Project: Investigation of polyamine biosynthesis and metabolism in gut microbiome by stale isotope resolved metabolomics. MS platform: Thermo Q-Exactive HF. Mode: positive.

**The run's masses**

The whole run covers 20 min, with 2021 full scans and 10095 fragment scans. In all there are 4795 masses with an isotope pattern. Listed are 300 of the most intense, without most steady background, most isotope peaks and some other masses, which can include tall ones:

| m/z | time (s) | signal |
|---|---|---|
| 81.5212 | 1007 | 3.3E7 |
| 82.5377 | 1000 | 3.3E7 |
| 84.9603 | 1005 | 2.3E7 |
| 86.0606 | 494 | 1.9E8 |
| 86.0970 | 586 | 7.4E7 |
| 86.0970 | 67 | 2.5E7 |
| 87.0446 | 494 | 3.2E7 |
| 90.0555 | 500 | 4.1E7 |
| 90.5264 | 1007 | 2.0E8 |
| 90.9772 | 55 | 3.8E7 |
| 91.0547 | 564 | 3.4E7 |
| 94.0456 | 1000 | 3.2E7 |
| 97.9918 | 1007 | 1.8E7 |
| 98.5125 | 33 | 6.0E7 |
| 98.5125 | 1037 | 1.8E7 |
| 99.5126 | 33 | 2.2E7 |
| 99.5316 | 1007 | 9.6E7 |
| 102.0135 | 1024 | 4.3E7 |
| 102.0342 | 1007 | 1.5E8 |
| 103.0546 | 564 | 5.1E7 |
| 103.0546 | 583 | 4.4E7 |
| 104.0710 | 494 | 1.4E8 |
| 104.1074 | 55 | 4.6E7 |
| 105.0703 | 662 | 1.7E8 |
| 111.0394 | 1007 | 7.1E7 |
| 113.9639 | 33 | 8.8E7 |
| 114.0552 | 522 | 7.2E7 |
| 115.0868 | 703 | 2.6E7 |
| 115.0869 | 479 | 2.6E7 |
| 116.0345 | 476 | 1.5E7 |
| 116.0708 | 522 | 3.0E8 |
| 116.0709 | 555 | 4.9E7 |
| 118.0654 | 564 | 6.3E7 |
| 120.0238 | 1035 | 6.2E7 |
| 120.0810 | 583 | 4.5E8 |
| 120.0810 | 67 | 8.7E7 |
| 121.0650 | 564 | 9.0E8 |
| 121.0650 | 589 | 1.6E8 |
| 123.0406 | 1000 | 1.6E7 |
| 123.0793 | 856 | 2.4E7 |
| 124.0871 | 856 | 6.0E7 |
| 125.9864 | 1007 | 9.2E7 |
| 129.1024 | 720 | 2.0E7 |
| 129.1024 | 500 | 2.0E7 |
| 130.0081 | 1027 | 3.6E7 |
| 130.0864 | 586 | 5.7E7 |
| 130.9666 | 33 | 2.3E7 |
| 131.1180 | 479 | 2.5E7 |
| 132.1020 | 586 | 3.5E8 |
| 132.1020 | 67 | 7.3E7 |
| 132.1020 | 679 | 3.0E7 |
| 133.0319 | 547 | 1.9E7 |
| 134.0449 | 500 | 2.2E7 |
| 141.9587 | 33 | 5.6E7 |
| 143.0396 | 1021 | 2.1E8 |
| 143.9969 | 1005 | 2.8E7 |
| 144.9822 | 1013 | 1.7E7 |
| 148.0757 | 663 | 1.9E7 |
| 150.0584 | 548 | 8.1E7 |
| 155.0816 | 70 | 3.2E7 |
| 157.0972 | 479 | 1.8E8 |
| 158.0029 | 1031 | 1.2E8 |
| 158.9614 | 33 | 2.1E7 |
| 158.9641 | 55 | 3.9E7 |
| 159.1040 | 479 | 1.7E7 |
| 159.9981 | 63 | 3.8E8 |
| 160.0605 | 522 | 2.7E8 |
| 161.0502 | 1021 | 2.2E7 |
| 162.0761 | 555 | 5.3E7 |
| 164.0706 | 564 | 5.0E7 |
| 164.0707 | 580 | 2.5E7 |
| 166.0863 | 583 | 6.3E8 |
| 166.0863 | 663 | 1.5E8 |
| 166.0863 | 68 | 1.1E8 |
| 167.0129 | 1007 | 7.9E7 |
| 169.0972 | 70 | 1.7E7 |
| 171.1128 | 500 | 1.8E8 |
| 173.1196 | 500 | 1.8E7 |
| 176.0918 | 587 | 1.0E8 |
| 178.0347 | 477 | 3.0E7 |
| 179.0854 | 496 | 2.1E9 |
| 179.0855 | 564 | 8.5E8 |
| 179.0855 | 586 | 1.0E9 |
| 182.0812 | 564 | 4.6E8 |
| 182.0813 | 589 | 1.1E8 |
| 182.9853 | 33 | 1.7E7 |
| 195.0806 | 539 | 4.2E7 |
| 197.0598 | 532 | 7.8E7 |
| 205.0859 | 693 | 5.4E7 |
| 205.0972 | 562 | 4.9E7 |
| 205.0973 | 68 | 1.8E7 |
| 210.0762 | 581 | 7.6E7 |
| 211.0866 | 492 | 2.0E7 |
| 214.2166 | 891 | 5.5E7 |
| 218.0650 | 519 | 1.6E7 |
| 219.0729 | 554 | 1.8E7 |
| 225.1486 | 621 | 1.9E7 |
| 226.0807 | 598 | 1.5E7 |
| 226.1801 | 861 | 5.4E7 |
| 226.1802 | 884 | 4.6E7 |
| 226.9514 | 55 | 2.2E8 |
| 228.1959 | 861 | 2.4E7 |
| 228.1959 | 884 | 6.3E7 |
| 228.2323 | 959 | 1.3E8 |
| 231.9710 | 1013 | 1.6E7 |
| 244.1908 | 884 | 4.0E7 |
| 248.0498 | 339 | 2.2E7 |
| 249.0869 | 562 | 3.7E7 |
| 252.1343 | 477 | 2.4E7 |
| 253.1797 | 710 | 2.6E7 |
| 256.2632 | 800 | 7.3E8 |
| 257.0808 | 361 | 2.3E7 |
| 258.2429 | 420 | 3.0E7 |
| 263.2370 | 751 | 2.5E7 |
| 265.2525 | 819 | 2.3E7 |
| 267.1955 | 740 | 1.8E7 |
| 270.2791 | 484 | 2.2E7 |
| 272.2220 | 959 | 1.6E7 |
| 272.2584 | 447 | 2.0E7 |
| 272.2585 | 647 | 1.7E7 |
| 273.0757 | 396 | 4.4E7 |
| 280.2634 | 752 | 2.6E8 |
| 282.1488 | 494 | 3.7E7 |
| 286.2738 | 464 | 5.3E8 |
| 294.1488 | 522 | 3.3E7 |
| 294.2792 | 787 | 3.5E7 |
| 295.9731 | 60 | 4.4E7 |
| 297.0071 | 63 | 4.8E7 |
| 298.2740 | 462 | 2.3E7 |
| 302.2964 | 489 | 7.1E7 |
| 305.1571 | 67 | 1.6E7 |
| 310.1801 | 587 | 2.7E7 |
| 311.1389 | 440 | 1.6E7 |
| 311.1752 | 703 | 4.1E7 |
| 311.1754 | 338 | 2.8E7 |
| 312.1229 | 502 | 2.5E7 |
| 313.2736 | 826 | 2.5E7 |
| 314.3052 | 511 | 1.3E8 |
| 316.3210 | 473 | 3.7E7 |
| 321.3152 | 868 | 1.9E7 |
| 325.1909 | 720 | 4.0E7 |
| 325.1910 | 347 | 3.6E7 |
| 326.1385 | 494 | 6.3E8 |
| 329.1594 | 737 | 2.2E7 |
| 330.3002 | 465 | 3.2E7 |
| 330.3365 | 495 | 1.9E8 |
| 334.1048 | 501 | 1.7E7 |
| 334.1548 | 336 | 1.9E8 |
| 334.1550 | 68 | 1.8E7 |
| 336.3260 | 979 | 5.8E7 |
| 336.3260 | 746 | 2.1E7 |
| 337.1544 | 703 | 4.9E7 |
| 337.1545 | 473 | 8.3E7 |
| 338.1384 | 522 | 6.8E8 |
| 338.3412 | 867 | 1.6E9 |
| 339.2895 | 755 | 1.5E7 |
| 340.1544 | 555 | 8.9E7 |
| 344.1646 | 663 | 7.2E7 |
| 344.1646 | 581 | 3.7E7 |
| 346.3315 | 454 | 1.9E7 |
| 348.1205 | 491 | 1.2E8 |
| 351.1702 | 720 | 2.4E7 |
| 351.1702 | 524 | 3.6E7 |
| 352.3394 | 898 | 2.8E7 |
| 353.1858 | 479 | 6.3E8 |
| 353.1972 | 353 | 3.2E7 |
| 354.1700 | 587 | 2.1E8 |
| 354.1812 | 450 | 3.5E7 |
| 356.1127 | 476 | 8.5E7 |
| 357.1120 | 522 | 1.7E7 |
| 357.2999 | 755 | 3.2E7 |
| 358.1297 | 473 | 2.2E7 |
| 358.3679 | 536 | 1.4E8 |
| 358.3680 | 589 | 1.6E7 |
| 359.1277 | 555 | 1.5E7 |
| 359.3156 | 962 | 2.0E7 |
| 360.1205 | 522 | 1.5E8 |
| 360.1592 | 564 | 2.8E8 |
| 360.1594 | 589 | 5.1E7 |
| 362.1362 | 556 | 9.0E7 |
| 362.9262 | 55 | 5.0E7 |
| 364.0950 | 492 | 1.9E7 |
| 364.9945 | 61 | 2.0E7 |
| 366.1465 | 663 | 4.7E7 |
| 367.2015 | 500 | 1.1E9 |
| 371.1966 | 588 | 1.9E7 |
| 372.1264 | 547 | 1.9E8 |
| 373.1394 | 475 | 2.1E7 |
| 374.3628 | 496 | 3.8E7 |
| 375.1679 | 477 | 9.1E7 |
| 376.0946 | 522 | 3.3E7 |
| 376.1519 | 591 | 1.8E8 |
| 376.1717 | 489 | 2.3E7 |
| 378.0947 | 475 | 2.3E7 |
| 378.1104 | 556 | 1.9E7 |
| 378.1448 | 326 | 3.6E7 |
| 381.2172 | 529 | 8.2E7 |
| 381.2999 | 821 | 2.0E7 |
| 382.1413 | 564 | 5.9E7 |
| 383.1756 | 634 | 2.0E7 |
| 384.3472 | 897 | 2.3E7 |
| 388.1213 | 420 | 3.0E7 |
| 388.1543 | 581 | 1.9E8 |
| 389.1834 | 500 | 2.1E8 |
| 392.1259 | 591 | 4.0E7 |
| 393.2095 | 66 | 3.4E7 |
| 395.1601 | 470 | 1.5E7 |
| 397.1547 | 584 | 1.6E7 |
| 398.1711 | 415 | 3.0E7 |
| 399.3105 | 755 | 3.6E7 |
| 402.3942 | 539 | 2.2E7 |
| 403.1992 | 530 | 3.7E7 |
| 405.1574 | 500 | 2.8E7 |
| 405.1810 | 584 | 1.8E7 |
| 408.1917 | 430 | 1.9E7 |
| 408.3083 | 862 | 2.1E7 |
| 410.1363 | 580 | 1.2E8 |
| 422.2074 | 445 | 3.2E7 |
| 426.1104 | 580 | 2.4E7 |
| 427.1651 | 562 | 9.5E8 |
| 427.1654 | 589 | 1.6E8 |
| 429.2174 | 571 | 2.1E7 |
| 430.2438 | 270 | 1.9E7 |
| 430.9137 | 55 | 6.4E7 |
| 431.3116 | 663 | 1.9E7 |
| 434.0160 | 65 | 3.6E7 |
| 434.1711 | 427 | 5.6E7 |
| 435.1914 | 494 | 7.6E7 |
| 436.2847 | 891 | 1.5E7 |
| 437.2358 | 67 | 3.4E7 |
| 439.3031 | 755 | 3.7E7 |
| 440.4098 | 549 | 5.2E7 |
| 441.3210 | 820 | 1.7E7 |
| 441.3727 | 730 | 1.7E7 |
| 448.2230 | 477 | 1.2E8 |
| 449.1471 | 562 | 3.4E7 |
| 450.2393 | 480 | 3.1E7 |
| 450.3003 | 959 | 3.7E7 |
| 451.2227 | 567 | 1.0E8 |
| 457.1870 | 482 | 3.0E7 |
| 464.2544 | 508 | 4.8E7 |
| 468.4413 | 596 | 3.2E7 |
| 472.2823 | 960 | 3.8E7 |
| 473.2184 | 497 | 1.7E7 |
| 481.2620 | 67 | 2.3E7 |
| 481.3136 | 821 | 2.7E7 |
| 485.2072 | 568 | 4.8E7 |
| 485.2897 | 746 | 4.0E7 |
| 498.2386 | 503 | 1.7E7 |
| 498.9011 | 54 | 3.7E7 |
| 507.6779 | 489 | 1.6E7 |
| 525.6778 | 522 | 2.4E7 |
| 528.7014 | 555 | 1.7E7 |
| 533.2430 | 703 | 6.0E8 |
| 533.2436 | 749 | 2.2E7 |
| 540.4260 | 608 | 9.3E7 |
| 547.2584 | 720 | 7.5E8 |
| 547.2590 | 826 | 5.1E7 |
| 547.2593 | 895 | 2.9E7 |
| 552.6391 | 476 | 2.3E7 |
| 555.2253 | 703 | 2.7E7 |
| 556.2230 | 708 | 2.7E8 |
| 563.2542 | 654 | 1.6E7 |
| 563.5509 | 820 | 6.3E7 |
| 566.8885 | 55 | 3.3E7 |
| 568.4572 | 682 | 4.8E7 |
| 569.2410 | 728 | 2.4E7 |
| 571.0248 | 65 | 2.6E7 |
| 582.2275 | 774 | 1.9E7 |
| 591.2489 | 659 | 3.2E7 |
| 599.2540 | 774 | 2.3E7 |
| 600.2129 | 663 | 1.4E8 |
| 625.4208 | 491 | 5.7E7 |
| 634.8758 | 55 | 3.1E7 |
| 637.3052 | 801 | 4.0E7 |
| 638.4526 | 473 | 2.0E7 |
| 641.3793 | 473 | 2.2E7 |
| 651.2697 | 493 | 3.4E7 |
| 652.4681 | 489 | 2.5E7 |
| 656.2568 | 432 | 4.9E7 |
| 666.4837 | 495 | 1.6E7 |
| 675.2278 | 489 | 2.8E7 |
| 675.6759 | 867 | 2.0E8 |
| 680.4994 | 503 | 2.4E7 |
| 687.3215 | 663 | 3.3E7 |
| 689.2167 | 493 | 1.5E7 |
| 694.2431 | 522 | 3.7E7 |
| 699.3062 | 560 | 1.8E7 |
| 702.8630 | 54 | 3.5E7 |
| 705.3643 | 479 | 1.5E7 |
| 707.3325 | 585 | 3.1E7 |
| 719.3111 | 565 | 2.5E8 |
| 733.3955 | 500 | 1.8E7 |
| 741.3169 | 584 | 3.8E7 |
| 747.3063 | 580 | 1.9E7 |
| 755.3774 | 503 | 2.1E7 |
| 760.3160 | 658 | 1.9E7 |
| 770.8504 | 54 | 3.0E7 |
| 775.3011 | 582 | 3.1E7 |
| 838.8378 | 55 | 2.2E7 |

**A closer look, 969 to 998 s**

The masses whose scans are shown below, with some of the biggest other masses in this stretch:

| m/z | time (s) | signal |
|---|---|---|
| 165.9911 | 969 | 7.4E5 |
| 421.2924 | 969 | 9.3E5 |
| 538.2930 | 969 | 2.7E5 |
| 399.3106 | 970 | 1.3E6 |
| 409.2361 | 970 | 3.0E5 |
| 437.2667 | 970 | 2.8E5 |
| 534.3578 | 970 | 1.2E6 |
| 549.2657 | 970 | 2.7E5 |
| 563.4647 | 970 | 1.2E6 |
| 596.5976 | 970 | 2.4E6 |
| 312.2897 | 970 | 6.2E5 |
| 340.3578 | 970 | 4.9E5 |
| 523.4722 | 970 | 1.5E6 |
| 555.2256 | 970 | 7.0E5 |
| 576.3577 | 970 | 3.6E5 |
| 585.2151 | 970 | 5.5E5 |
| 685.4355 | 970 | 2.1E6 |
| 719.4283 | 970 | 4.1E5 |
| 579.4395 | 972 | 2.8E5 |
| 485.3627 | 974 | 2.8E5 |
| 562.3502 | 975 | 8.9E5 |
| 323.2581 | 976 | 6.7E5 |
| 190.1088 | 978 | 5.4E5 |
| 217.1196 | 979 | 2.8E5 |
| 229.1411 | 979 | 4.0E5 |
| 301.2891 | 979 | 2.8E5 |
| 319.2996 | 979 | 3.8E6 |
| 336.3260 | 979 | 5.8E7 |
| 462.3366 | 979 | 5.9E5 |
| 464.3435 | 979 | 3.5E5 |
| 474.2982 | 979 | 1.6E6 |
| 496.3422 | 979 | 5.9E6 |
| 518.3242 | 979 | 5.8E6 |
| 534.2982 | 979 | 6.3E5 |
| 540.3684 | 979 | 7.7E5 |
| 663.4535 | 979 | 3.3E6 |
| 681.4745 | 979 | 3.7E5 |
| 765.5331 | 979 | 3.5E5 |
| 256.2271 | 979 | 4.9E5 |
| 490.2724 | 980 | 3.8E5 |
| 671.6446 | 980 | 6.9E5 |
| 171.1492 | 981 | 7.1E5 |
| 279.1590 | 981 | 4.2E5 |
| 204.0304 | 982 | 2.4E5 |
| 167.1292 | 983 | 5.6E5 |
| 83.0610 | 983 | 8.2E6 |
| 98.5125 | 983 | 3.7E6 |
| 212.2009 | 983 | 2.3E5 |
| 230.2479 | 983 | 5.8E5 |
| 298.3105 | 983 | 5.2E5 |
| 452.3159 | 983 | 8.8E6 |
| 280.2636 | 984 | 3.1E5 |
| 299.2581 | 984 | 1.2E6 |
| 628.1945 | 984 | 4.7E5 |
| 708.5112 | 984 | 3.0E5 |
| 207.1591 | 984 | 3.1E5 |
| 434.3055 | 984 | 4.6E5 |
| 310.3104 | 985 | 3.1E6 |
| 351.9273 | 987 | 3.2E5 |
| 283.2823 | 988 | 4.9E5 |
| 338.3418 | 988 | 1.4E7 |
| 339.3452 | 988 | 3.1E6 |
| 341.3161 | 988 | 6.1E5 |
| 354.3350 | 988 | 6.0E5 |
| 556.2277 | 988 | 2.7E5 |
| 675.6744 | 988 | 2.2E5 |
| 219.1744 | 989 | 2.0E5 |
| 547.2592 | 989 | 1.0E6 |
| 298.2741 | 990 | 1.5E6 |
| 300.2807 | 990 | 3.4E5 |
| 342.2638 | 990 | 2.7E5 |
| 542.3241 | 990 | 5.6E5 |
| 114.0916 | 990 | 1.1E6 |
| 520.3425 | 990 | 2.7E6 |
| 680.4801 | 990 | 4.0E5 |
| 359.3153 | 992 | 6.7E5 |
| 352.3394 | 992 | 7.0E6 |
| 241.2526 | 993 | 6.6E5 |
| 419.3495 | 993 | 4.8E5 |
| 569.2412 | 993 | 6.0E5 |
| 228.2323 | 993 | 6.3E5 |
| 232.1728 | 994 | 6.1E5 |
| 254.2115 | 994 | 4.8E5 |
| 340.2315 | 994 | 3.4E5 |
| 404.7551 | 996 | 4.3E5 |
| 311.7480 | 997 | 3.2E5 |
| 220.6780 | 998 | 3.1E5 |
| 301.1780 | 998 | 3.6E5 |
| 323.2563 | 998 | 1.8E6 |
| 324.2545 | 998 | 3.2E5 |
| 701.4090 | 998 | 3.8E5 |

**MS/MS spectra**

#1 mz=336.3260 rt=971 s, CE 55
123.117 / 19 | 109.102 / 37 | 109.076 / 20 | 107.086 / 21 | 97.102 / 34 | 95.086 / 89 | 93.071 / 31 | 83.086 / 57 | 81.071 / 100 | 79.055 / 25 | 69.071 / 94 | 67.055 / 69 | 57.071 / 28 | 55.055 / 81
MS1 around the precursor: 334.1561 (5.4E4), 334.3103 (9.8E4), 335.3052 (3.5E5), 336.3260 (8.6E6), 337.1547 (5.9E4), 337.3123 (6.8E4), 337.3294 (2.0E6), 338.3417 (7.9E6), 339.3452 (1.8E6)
A weak lead: FA 22:2 amide, C22H41NO, [M+H]+. Confidence 0.90.
Annotated peaks:
  123.117: C9H15+
  109.102: C8H13+
  107.086: C8H11+
  97.102: C7H13+
  95.086: C7H11+
  93.071: C7H9+
  83.086: C6H11+
  81.071: C6H9+
  79.055: C6H7+
  69.071: C5H9+
  67.055: C5H7+
  57.071: C4H9+
  55.055: C4H7+

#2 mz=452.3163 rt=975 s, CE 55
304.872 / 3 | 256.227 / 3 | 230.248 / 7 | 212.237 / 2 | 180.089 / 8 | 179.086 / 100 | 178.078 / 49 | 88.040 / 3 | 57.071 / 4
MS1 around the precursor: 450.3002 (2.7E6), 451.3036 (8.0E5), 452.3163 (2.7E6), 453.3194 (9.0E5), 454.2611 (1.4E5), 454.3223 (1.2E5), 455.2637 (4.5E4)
Ion formula C29H42NO3+; adduct and structure open. Confidence 0.94. Likely class: Fluorenes.
Annotated peaks:
  230.248: C14H32NO+
  179.086: C14H11+
  178.078: C14H10+•
  57.071: C4H9+

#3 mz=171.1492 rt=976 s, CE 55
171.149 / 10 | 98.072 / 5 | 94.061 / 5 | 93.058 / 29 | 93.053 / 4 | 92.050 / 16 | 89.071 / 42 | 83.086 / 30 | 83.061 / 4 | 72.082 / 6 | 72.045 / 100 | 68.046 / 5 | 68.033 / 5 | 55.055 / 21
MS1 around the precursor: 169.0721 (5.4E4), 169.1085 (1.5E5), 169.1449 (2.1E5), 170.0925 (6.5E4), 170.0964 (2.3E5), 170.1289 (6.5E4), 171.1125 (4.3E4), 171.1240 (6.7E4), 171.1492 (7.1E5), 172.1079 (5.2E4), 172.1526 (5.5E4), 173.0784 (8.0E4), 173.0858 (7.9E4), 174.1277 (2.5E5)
Likely formula C9H18N2O ([M+H]+, ion C9H19N2O+). Confidence 0.94.
Annotated peaks:
  171.149: C9H19N2O+ precursor
  93.058: C6H7N+•
  92.050: C6H6N+
  89.071: C3H9N2O+ loss of C6H10
  83.086: C6H11+ loss of C3H8N2O
  83.061: C4H7N2+ loss of C5H12O
  72.082: C4H10N+ loss of C5H9NO
  72.045: C3H6NO+ loss of C6H13N
  55.055: C4H7+
Candidates for C9H18N2O [M+H]+, with the chance of each:
  3-Cyclohexyl-1,1-dimethylurea, CN(C)C(=O)NC1CCCCC1 (0.25)
  none of these (0.75)

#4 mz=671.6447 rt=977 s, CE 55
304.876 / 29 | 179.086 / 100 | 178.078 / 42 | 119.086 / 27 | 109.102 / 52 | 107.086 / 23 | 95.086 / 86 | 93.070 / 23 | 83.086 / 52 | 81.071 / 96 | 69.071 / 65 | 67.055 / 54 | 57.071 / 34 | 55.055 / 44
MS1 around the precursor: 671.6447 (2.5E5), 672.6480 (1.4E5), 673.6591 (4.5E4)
Comes out with scan 1, and together they fit one molecule, C22H41NO, as [M+H]+ there and [2M+H]+ here. A weak lead: FA 22:2 amide, C22H41NO, [2M+H]+. This ion alone may not settle the call. Confidence 0.51.
Annotated peaks:
  179.086: C14H11+
  119.086: C9H11+
  109.102: C8H13+
  107.086: C8H11+
  95.086: C7H11+
  93.070: C7H9+
  83.086: C6H11+
  81.071: C6H9+
  69.071: C5H9+
  67.055: C5H7+
  57.071: C4H9+
  55.055: C4H7+

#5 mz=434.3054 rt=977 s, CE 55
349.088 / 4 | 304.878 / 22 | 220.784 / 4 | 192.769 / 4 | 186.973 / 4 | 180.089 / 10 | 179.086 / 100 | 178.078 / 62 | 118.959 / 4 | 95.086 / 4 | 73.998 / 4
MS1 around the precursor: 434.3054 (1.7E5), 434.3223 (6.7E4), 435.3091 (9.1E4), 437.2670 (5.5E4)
Ion formula C29H40NO2+; adduct and structure open. This ion alone may not settle the call. Confidence 0.91.
Annotated peaks:
  179.086: C14H11+
  178.078: C14H10+•
  95.086: C7H11+

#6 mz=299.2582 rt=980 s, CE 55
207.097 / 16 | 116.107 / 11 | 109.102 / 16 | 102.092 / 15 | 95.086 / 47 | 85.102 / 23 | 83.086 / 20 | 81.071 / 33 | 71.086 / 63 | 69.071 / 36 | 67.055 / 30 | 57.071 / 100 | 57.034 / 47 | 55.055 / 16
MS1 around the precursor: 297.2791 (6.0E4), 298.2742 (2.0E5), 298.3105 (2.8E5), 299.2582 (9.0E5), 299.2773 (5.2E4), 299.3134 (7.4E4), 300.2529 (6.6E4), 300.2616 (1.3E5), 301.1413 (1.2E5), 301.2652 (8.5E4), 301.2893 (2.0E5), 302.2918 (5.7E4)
Probably MG 15:0, C18H36O4, as [M+H-H2O]+. Confidence 0.78.
Annotated peaks:
  109.102: C8H13+
  95.086: C7H11+
  85.102: C6H13+
  83.086: C6H11+
  81.071: C6H9+
  71.086: C5H11+
  69.071: C5H9+
  67.055: C5H7+
  57.071: C4H9+
  57.034: C3H5O+
  55.055: C4H7+

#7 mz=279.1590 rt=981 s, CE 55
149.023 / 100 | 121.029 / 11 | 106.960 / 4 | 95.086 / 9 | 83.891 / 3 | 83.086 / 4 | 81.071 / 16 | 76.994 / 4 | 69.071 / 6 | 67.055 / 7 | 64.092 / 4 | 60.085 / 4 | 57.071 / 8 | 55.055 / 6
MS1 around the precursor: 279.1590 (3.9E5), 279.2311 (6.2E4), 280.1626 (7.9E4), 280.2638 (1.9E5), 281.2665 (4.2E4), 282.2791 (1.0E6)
Likely formula C16H22O4 ([M+H]+, ion C16H23O4+). Confidence 0.97. Likely class: Benzene and substituted derivatives.
Annotated peaks:
  149.023: C8H5O3+
  121.029: C7H5O2+
  95.086: C7H11+
  81.071: C6H9+
  69.071: C5H9+
  67.055: C5H7+
  57.071: C4H9+
  55.055: C4H7+

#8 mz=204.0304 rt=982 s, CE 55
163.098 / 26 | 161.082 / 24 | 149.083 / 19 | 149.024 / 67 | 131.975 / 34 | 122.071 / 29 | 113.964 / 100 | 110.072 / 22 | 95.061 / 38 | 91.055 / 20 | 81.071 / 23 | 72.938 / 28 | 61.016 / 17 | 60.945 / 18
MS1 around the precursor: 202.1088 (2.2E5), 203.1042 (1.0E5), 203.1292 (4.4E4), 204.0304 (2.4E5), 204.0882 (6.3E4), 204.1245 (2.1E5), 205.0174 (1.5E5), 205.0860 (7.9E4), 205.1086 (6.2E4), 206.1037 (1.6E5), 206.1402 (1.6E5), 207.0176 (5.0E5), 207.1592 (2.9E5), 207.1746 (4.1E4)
Unknown. The spectrum may be mixed.

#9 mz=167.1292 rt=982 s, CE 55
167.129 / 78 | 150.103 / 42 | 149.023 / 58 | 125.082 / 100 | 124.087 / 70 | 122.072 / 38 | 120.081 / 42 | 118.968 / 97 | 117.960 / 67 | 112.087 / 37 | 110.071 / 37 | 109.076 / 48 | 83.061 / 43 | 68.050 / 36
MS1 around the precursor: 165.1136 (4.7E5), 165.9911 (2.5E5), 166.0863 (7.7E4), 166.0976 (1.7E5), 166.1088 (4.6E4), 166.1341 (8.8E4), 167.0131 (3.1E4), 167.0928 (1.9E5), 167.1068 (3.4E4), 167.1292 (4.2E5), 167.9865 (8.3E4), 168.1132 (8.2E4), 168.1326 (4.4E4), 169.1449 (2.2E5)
Tentative composition C8H15N4+. Confidence 0.81.
Annotated peaks:
  167.129: C8H15N4+ precursor
  150.103: C8H12N3+ loss of NH3
  125.082: C5H9N4+ loss of C3H6
  124.087: C6H10N3+ loss of C2H5N
  122.072: C6H8N3+ loss of C2H7N
  112.087: C5H10N3+ loss of C3H5N
  110.071: C5H8N3+ loss of C3H7N
  109.076: C6H9N2+ loss of C2H6N2
  83.061: C4H7N2+ loss of C4H8N2
  68.050: C4H6N+ loss of C4H9N3

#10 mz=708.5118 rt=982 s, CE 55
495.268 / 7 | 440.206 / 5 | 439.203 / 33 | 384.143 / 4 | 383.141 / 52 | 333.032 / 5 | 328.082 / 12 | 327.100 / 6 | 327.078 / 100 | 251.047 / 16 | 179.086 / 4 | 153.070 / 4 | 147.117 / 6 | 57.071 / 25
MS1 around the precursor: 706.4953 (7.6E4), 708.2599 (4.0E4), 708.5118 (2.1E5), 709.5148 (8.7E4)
Tentative composition C44H71NO4P+.

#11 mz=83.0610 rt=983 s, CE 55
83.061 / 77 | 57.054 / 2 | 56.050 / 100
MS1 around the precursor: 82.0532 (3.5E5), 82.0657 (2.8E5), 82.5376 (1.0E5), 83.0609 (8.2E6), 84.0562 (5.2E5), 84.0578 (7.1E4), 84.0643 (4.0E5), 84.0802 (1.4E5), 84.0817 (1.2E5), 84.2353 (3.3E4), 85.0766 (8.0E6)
Likely formula C4H6N2 ([M+H]+, ion C4H7N2+). Confidence 0.83.
Annotated peaks:
  83.061: C4H7N2+ precursor
  56.050: C3H6N+ loss of HCN
Candidates for C4H6N2 [M+H]+, with the chance of each:
  Fomepizole, Cc1cn[nH]c1 (0.29)
  4-methylimidazole, Cc1cnc[nH]1 (0.08)
  1-Methylimidazole, Cn1ccnc1 (0.08)
  2-Methylimidazole, Cc1ncc[nH]1 (0.04)
  none of these (0.51)

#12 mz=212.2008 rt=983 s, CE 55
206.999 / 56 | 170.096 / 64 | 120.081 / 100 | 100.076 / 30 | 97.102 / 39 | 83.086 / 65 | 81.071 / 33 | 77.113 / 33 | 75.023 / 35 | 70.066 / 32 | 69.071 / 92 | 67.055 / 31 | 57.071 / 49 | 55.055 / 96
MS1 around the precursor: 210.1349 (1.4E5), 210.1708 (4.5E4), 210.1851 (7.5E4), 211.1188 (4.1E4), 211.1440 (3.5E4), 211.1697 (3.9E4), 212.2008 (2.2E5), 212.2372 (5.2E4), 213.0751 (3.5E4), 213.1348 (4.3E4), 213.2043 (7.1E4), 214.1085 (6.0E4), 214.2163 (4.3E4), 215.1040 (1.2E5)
Ion formula C13H26NO+; adduct and structure open. Confidence 0.92.
Annotated peaks:
  100.076: C5H10NO+
  97.102: C7H13+
  83.086: C6H11+
  81.071: C6H9+
  70.066: C4H8N+
  69.071: C5H9+
  67.055: C5H7+
  57.071: C4H9+
  55.055: C4H7+
Candidates for C13H25NO [M+H]+, with the chance of each:
  N-Ethyl-4-menthane-3-carboxamide, CCNC(=O)C1CC(C)CCC1C(C)C (0.13)
  none of these (0.87)

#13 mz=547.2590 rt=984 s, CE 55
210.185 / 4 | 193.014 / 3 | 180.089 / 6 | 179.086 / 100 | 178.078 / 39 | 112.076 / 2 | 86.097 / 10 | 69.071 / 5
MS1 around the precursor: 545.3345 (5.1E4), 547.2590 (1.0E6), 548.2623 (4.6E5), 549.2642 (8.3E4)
Tentative composition C35H35N2O4+. Confidence 0.87.
Annotated peaks:
  179.086: C14H11+
  178.078: C14H10+•
  86.097: C5H12N+
  69.071: C5H9+

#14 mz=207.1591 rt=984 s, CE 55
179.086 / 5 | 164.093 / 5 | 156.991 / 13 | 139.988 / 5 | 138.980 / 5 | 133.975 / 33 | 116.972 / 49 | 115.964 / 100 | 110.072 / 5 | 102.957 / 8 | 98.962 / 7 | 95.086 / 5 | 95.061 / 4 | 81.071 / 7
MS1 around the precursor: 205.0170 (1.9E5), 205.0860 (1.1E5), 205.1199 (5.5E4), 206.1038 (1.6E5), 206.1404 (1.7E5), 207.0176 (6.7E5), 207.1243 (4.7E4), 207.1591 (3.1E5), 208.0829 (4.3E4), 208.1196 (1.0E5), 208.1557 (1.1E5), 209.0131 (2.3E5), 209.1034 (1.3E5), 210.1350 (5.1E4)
Tentative composition C10H23O4+. This spectrum alone may not be enough to confirm it. Much of the strong signal is not assigned to this ion. The spectrum may be mixed.

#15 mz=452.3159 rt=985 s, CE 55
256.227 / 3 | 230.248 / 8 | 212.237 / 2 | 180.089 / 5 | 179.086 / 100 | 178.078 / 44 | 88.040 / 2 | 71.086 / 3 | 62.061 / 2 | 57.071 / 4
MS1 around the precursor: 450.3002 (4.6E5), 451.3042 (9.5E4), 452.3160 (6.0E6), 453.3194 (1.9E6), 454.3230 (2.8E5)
Ion formula C29H42NO3+; adduct and structure open. Confidence 0.94.
Annotated peaks:
  230.248: C14H32NO+
  179.086: C14H11+
  178.078: C14H10+•
  57.071: C4H9+

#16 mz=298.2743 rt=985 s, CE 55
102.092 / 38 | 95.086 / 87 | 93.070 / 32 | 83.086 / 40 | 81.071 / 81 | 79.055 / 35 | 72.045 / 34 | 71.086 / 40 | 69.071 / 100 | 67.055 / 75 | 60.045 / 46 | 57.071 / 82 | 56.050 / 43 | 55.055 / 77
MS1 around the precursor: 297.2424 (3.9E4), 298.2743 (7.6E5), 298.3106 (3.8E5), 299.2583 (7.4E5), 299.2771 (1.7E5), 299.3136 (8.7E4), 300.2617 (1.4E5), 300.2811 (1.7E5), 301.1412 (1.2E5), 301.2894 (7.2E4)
Ion formula C18H36NO2+; adduct and structure open. Confidence 1.00.
Annotated peaks:
  95.086: C7H11+
  93.070: C7H9+
  83.086: C6H11+
  81.071: C6H9+
  79.055: C6H7+
  71.086: C5H11+
  69.071: C5H9+
  67.055: C5H7+
  57.071: C4H9+
  55.055: C4H7+

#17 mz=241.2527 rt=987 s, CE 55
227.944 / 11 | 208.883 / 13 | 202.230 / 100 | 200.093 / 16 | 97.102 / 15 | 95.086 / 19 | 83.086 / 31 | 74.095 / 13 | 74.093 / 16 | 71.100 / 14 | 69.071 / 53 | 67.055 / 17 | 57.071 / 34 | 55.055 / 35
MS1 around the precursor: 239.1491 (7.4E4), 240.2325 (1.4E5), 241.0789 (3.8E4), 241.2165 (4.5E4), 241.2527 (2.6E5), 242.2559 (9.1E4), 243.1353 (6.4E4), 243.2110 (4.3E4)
Likely formula C16H32O ([M+H]+, ion C16H33O+). A better scan would help confirm this. Confidence 0.77.
Annotated peaks:
  97.102: C7H13+
  95.086: C7H11+
  83.086: C6H11+
  69.071: C5H9+
  67.055: C5H7+
  57.071: C4H9+
  55.055: C4H7+

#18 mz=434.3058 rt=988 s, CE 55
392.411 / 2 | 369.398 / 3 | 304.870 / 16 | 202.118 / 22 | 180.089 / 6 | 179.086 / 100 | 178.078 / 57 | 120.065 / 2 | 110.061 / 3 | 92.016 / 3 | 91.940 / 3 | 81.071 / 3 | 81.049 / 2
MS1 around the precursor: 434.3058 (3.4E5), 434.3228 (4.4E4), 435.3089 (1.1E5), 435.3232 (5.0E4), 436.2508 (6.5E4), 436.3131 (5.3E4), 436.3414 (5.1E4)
Tentative composition C29H40NO2+. This ion alone may not settle the call. Confidence 0.88.
Annotated peaks:
  179.086: C14H11+
  178.078: C14H10+•

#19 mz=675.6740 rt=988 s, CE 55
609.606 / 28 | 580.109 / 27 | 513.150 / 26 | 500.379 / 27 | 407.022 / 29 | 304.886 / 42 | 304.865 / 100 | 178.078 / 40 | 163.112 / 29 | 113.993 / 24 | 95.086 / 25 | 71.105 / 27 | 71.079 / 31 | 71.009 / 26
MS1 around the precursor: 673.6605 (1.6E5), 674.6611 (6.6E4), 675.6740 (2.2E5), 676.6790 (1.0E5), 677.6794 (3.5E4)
By mass alone: 163.112 C11H15O+, 95.086 C7H11+.

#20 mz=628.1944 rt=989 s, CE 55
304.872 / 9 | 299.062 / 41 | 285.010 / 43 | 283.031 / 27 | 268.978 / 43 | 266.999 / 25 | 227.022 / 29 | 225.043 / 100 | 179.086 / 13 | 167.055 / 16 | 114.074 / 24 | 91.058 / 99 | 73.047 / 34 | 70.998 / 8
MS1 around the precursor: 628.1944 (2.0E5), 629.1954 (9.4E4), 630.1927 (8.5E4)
Likely siloxane background ion. Confidence 0.95.

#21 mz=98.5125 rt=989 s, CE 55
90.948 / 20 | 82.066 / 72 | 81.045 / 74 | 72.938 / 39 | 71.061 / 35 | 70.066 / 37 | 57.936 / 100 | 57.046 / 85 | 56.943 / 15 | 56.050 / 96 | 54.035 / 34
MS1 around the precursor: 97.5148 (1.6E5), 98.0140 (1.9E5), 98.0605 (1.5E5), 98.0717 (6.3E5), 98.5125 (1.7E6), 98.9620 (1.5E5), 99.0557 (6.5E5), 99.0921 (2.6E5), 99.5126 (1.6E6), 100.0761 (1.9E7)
Not annotated. The spectrum may be mixed.

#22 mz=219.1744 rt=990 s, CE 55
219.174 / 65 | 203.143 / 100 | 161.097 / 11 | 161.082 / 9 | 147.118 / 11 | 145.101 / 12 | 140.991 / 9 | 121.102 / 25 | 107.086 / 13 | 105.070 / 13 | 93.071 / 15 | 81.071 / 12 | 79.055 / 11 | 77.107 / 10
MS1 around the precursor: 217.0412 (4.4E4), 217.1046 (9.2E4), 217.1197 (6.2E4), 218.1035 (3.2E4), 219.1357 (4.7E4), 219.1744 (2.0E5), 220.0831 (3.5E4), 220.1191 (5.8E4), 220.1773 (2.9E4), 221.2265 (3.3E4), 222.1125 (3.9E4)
Ion formula C15H23O+; adduct and structure open. Confidence 1.00.
Annotated peaks:
  219.174: C15H23O+ precursor
  203.143: C14H19O+ loss of CH4
  161.097: C11H13O+ loss of C4H10
  147.118: C11H15+ loss of C4H8O
  145.101: C11H13+ loss of C4H10O
  121.102: C9H13+ loss of C6H10O
  107.086: C8H11+
  105.070: C8H9+
  93.071: C7H9+
  81.071: C6H9+
  79.055: C6H7+

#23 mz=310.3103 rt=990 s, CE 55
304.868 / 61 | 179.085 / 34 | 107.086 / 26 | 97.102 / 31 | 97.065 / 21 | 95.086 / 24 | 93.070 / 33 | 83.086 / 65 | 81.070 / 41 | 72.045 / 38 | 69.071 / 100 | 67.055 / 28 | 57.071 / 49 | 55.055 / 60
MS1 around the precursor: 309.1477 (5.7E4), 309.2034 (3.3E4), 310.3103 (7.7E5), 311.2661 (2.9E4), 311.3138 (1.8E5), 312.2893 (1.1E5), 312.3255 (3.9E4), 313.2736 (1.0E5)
Tentative composition C20H40NO+. Confidence 0.82.
Annotated peaks:
  107.086: C8H11+
  97.102: C7H13+
  97.065: C6H9O+
  95.086: C7H11+
  93.070: C7H9+
  83.086: C6H11+
  81.070: C6H9+
  72.045: C3H6NO+
  69.071: C5H9+
  67.055: C5H7+
  57.071: C4H9+
  55.055: C4H7+

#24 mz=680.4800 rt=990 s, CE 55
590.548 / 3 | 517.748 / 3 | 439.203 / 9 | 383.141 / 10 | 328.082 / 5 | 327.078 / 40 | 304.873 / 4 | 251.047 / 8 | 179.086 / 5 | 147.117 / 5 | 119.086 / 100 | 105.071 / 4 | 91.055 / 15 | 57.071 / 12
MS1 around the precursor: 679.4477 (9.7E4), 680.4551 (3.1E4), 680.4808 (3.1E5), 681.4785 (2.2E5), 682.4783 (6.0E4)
Likely formula C42H63O4P ([M+NH4]+, ion C42H67NO4P+). Confidence 0.77. Likely class: Organic phosphoric acids and derivatives.
Annotated peaks:
  251.047: C12H12O4P+
  179.086: C14H11+
  147.117: C11H15+
  119.086: C9H11+
  105.071: C8H9+
  91.055: C7H7+
  57.071: C4H9+
Candidates for C42H63O4P [M+NH4]+, with the chance of each:
  Tris(2,4-di-tert-butylphenyl)phosphate, CC(C)(C)c1ccc(OP(=O)(Oc2ccc(C(C)(C)C)cc2C(C)(C)C)Oc2ccc(C(C)(C)C)cc2C(C)(C)C)c(C(C)(C)C)c1 (0.24)
  tris[2-(2,4,4-trimethylpentan-2-yl)phenyl] phosphate, CC(C)(C)CC(C)(C)c1ccccc1OP(=O)(Oc1ccccc1C(C)(C)CC(C)(C)C)Oc1ccccc1C(C)(C)CC(C)(C)C (0.04)
  tris[4-(2,4,4-trimethylpentan-2-yl)phenyl] phosphate, CC(C)(C)CC(C)(C)c1ccc(OP(=O)(Oc2ccc(C(C)(C)CC(C)(C)C)cc2)Oc2ccc(C(C)(C)CC(C)(C)C)cc2)cc1 (0.03)
  none of these (0.69)

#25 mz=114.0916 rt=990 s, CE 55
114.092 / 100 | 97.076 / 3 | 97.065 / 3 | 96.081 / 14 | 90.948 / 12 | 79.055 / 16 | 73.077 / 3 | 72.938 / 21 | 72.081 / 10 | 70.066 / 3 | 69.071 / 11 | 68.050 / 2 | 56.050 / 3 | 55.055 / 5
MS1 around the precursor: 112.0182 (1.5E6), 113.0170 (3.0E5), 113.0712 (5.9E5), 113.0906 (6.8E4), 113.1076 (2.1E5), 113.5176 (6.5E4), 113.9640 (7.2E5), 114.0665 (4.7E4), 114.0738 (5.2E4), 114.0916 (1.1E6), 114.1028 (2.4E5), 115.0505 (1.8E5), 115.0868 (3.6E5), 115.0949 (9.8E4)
Likely formula C6H11NO ([M+H]+, ion C6H12NO+). Confidence 0.78. The spectrum may be mixed.
Annotated peaks:
  114.092: C6H12NO+ precursor
  97.065: C6H9O+ loss of NH3
  96.081: C6H10N+ loss of H2O
  79.055: C6H7+ loss of H2O + NH3
  72.081: C4H10N+ loss of C2H2O
  70.066: C4H8N+ loss of C2H4O
  69.071: C5H9+ loss of CH3NO
  68.050: C4H6N+ loss of C2H6O
  56.050: C3H6N+ loss of C3H6O
  55.055: C4H7+ loss of C2H5NO
Candidates, with the chance of each:
  Caprolactam, OC1=NCCCCC1 as [M+H]+ (0.26)
  Aminocaproic acid, NCCCCCC(=O)O as [M+H-H2O]+ (0.06)
  none of these (0.68)

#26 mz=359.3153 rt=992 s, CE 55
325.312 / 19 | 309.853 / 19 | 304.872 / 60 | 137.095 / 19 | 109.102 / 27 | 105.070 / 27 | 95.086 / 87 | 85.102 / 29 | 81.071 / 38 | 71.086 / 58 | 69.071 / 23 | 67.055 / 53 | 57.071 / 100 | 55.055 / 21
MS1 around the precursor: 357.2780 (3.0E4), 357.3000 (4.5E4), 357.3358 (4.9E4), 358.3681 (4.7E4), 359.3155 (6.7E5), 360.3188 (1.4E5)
Ion formula C21H43O4+; adduct and structure open. A better scan would help confirm this. Confidence 0.96.
Annotated peaks:
  109.102: C8H13+
  105.070: C8H9+
  95.086: C7H11+
  85.102: C6H13+
  81.071: C6H9+
  71.086: C5H11+
  69.071: C5H9+
  67.055: C5H7+
  57.071: C4H9+
  55.055: C4H7+

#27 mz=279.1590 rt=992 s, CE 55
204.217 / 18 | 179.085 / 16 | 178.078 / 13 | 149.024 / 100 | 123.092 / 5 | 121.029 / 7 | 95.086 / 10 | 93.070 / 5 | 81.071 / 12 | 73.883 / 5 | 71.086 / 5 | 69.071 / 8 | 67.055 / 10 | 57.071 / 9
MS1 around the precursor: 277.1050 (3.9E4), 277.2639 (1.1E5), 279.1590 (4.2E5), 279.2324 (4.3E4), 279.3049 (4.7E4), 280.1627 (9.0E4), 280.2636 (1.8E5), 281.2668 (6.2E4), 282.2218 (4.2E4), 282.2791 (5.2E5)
Likely formula C16H22O4 ([M+H]+, ion C16H23O4+). Confidence 0.88. Likely class: Benzene and substituted derivatives.
Annotated peaks:
  179.085: C14H11+
  178.078: C14H10+•
  149.024: C8H5O3+
  121.029: C7H5O2+
  95.086: C7H11+
  93.070: C7H9+
  81.071: C6H9+
  71.086: C5H11+
  69.071: C5H9+
  67.055: C5H7+
  57.071: C4H9+
Candidates for C16H22O4 [M+H]+, with the chance of each:
  Octyl hydrogen phthalate, CCCCCCCCOC(=O)c1ccccc1C(=O)O (0.26)
  Dibutyl phthalate, CCCCOC(=O)c1ccccc1C(=O)OCCCC (0.06)
  Diisobutyl phthalate, CC(C)COC(=O)c1ccccc1C(=O)OCC(C)C (0.05)
  none of these (0.63)

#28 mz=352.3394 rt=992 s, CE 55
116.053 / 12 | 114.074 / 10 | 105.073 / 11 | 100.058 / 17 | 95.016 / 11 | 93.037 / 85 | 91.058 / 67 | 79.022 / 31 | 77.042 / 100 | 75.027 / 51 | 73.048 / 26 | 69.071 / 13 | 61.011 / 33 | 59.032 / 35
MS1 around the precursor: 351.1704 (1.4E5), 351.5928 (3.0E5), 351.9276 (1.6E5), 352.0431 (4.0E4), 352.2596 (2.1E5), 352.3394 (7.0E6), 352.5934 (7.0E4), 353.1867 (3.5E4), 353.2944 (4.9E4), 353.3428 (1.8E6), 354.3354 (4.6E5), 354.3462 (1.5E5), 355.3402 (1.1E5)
By mass alone: 69.071 C5H9+.

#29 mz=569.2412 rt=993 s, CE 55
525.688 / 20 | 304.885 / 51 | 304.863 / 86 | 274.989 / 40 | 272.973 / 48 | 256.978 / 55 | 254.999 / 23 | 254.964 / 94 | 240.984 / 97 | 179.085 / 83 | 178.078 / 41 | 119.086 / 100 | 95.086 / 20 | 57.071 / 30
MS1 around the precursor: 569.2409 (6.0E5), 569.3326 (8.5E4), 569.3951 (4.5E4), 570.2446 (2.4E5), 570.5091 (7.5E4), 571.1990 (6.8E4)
Tentative composition C35H34N2NaO4+. This ion alone may not settle the call. Much of the strong signal is not assigned to this ion.

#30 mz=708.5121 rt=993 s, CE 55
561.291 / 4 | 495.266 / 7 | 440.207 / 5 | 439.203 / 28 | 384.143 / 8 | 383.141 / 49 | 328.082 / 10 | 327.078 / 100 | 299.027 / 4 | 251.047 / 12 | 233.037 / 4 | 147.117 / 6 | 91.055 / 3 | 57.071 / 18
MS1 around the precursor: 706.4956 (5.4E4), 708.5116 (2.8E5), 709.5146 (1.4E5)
Tentative composition C44H71NO4P+.

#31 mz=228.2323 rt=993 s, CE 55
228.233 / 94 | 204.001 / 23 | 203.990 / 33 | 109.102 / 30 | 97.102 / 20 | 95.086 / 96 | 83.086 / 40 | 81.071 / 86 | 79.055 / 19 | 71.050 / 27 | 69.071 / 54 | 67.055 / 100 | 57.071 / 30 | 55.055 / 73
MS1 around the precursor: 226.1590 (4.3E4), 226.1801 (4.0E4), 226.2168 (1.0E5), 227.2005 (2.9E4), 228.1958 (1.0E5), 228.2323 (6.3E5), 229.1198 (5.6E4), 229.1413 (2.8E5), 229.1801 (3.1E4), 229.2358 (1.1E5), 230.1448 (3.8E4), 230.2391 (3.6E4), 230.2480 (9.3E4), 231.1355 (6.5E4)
Likely formula C14H29NO ([M+H]+, ion C14H30NO+). Confidence 0.79.
Annotated peaks:
  228.233: C14H30NO+ precursor
  109.102: C8H13+
  97.102: C7H13+
  95.086: C7H11+
  83.086: C6H11+
  81.071: C6H9+
  79.055: C6H7+
  71.050: C4H7O+
  69.071: C5H9+
  67.055: C5H7+
  57.071: C4H9+
  55.055: C4H7+

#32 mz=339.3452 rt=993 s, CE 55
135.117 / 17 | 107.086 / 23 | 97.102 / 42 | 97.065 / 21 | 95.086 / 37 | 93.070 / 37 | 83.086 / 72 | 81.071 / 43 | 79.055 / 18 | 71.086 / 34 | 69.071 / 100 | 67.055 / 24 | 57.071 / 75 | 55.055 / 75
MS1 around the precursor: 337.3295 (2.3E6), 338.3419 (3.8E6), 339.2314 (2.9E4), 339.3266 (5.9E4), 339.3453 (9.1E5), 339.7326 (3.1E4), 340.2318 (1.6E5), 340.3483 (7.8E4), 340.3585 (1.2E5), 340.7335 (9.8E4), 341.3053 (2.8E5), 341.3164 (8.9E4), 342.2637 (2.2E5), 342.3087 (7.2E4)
[M+H]+ of FA 22:1 amide, C22H43NO. The selected precursor is its M+1 isotope peak. Confidence 0.91.

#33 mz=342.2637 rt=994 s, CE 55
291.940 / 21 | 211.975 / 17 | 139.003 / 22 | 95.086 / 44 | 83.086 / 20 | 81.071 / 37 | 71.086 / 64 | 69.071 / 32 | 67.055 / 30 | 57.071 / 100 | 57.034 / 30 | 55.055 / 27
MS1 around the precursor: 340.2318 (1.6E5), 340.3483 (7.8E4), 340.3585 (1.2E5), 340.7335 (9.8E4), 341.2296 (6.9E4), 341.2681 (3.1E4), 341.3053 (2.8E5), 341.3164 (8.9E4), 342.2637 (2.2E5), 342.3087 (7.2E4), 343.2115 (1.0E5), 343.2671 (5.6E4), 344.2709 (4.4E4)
By mass alone: 95.086 C7H11+, 81.071 C6H9+, 71.086 C5H11+, 67.055 C5H7+.

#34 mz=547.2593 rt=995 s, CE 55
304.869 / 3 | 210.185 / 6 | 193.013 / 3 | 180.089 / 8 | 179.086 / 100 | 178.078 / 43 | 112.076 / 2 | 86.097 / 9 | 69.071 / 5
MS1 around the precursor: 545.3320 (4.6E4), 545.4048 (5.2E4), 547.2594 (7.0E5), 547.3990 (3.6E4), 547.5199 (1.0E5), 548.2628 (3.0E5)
Tentative composition C35H35N2O4+. Confidence 0.87.
Annotated peaks:
  210.185: C13H24NO+
  179.086: C14H11+
  178.078: C14H10+•
  86.097: C5H12N+
  69.071: C5H9+

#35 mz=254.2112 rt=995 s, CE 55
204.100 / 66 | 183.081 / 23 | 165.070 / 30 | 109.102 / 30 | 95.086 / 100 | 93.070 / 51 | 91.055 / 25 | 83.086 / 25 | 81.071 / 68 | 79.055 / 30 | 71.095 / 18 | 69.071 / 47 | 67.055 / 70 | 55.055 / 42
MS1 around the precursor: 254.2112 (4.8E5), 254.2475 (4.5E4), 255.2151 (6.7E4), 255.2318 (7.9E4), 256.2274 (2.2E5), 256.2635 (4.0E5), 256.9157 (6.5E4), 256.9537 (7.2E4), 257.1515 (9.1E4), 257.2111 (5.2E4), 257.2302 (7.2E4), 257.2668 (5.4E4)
Ion formula C15H28NO2+; adduct and structure open. Confidence 0.99.
Annotated peaks:
  109.102: C8H13+
  95.086: C7H11+
  93.070: C7H9+
  91.055: C7H7+
  83.086: C6H11+
  81.071: C6H9+
  79.055: C6H7+
  69.071: C5H9+
  67.055: C5H7+
  55.055: C4H7+

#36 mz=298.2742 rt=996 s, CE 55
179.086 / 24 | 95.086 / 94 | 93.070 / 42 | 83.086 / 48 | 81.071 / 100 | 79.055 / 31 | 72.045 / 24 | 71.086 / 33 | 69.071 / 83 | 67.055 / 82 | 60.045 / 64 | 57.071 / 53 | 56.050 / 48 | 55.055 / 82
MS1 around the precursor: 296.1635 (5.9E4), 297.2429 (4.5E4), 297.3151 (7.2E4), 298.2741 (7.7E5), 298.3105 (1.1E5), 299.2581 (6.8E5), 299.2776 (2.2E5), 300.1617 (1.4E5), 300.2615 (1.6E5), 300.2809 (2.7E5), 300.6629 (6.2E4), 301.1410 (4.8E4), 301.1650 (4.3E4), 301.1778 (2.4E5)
Likely formula C18H35NO2 ([M+H]+, ion C18H36NO2+). Confidence 0.75.
Annotated peaks:
  95.086: C7H11+
  93.070: C7H9+
  83.086: C6H11+
  81.071: C6H9+
  79.055: C6H7+
  72.045: C3H6NO+
  71.086: C5H11+
  69.071: C5H9+
  67.055: C5H7+
  60.045: C2H6NO+
  57.071: C4H9+
  56.050: C3H6N+
  55.055: C4H7+
Candidates for C18H35NO2 [M+H]+, with the chance of each:
  2-amino-1-hydroxyoctadec-11-en-3-one, CCCCCCC=CCCCCCCCC(=O)C(N)CO (0.29)
  none of these (0.71)

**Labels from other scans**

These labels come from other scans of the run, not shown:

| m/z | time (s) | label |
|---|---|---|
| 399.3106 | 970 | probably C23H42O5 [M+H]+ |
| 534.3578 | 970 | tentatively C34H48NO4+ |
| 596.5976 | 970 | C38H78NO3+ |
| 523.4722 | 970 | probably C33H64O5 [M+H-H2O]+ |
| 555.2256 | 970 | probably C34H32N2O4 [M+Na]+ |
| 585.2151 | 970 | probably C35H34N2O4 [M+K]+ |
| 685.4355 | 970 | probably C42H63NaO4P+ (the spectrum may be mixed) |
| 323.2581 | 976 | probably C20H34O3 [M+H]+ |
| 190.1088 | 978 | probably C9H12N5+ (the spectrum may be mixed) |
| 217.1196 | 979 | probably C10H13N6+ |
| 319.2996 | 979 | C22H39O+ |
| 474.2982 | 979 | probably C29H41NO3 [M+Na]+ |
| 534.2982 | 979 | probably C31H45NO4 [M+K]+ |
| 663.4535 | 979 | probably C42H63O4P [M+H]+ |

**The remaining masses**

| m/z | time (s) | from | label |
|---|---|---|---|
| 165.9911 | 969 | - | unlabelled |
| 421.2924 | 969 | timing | probably [M+Na]+ of the molecule that gives 399.3106 (C23H42O5) |
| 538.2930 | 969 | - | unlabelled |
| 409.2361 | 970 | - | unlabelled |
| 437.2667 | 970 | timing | probably [M+K]+ of the molecule that gives 399.3106 (C23H42O5) |
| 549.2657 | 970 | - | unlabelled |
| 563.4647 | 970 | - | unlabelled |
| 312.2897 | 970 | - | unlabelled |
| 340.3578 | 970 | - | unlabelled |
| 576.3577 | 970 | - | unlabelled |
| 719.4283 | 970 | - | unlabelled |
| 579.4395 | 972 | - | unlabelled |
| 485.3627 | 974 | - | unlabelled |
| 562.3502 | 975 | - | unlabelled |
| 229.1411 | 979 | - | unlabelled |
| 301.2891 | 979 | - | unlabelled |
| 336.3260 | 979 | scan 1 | tentatively FA 22:2 amide, C22H41NO [M+H]+, usually a lab contaminant |
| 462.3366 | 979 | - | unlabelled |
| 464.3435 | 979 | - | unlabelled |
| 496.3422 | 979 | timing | probably [M+H]+ of the molecule that gives 534.2982 (C31H45NO4) |
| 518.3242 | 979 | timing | probably [M+Na]+ of the molecule that gives 534.2982 (C31H45NO4) |
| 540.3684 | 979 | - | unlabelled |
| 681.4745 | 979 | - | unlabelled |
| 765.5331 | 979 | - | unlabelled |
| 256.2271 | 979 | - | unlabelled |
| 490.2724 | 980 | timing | probably [M+K]+ of the molecule that gives 474.2982 (C29H41NO3) |
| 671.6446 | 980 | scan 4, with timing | probably [2M+H]+ of the molecule that gives 336.3260 (tentatively FA 22:2 amide), usually a lab contaminant |
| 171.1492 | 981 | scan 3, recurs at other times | probably C9H18N2O [M+H]+ (perhaps background, or a peak's tail) |
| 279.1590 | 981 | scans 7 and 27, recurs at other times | probably C16H22O4 [M+H]+ (perhaps background, or a peak's tail) |
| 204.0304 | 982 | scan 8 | unlabelled |
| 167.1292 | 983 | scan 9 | tentatively C8H15N4+ |
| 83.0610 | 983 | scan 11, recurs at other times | probably C4H6N2 [M+H]+ (perhaps background, or a peak's tail) |
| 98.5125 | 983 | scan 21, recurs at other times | unlabelled (perhaps background, or a peak's tail) |
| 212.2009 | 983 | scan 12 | C13H26NO+ |
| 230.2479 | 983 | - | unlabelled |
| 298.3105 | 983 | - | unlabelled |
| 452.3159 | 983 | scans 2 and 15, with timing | probably [M+H]+ of the molecule that gives 474.2982 (C29H41NO3) |
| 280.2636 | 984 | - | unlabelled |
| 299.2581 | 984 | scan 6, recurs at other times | likely MG 15:0, C18H36O4 [M+H-H2O]+ (perhaps background, or a peak's tail) |
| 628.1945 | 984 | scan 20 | probably a siloxane background ion |
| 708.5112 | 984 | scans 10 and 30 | tentatively C44H71NO4P+ |
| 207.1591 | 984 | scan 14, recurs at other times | tentatively C10H23O4+ (the spectrum may be mixed) (perhaps background, or a peak's tail) |
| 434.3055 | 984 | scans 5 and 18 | probably C29H40NO2+ |
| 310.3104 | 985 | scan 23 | tentatively C20H40NO+ |
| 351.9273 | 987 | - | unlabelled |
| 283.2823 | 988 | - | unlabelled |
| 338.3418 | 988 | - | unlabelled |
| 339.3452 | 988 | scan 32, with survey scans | probably an isotope peak of 338.3418 |
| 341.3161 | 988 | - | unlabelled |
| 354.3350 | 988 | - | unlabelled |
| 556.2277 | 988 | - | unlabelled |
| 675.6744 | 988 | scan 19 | unlabelled |
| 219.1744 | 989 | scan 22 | C15H23O+ |
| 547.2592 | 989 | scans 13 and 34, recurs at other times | tentatively C35H35N2O4+ (perhaps background, or a peak's tail) |
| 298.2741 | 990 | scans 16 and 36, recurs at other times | probably C18H35NO2 [M+H]+ (perhaps background, or a peak's tail) |
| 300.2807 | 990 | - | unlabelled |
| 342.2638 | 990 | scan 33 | unlabelled |
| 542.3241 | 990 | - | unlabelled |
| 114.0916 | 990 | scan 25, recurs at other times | probably C6H11NO [M+H]+ (the spectrum may be mixed) (perhaps background, or a peak's tail) |
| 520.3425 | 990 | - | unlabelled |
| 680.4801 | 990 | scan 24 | probably C42H63O4P [M+NH4]+ |
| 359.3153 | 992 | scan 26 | probably C21H43O4+ |
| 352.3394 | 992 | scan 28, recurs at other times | unlabelled (perhaps background, or a peak's tail) |
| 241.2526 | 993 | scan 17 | probably C16H32O [M+H]+ |
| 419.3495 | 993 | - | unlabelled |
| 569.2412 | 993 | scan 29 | tentatively C35H34N2NaO4+ (the spectrum may be mixed) |
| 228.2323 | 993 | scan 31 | probably C14H29NO [M+H]+ |
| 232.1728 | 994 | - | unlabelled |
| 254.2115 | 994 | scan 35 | C15H28NO2+ |
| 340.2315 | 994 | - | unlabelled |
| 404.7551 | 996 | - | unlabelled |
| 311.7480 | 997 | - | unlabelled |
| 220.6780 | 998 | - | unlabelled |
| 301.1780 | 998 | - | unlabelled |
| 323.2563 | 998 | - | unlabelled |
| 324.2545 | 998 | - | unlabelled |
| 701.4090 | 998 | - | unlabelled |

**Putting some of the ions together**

- At 970 s, 3 masses probably come from one molecule, C23H42O5: 399.3106 [M+H]+, 421.2924 [M+Na]+ and 437.2667 [M+K]+.
- At 979 s, 2 masses probably come from one molecule, tentatively FA 22:2 amide (C22H41NO), usually a lab contaminant: 336.3260 [M+H]+ and 671.6446 [2M+H]+.
- At 979 s, 3 masses probably come from one molecule, C29H41NO3: 474.2982 [M+Na]+, 452.3159 [M+H]+ and 490.2724 [M+K]+.
- At 979 s, 3 masses probably come from one molecule, C31H45NO4: 534.2982 [M+K]+, 496.3422 [M+H]+ and 518.3242 [M+Na]+.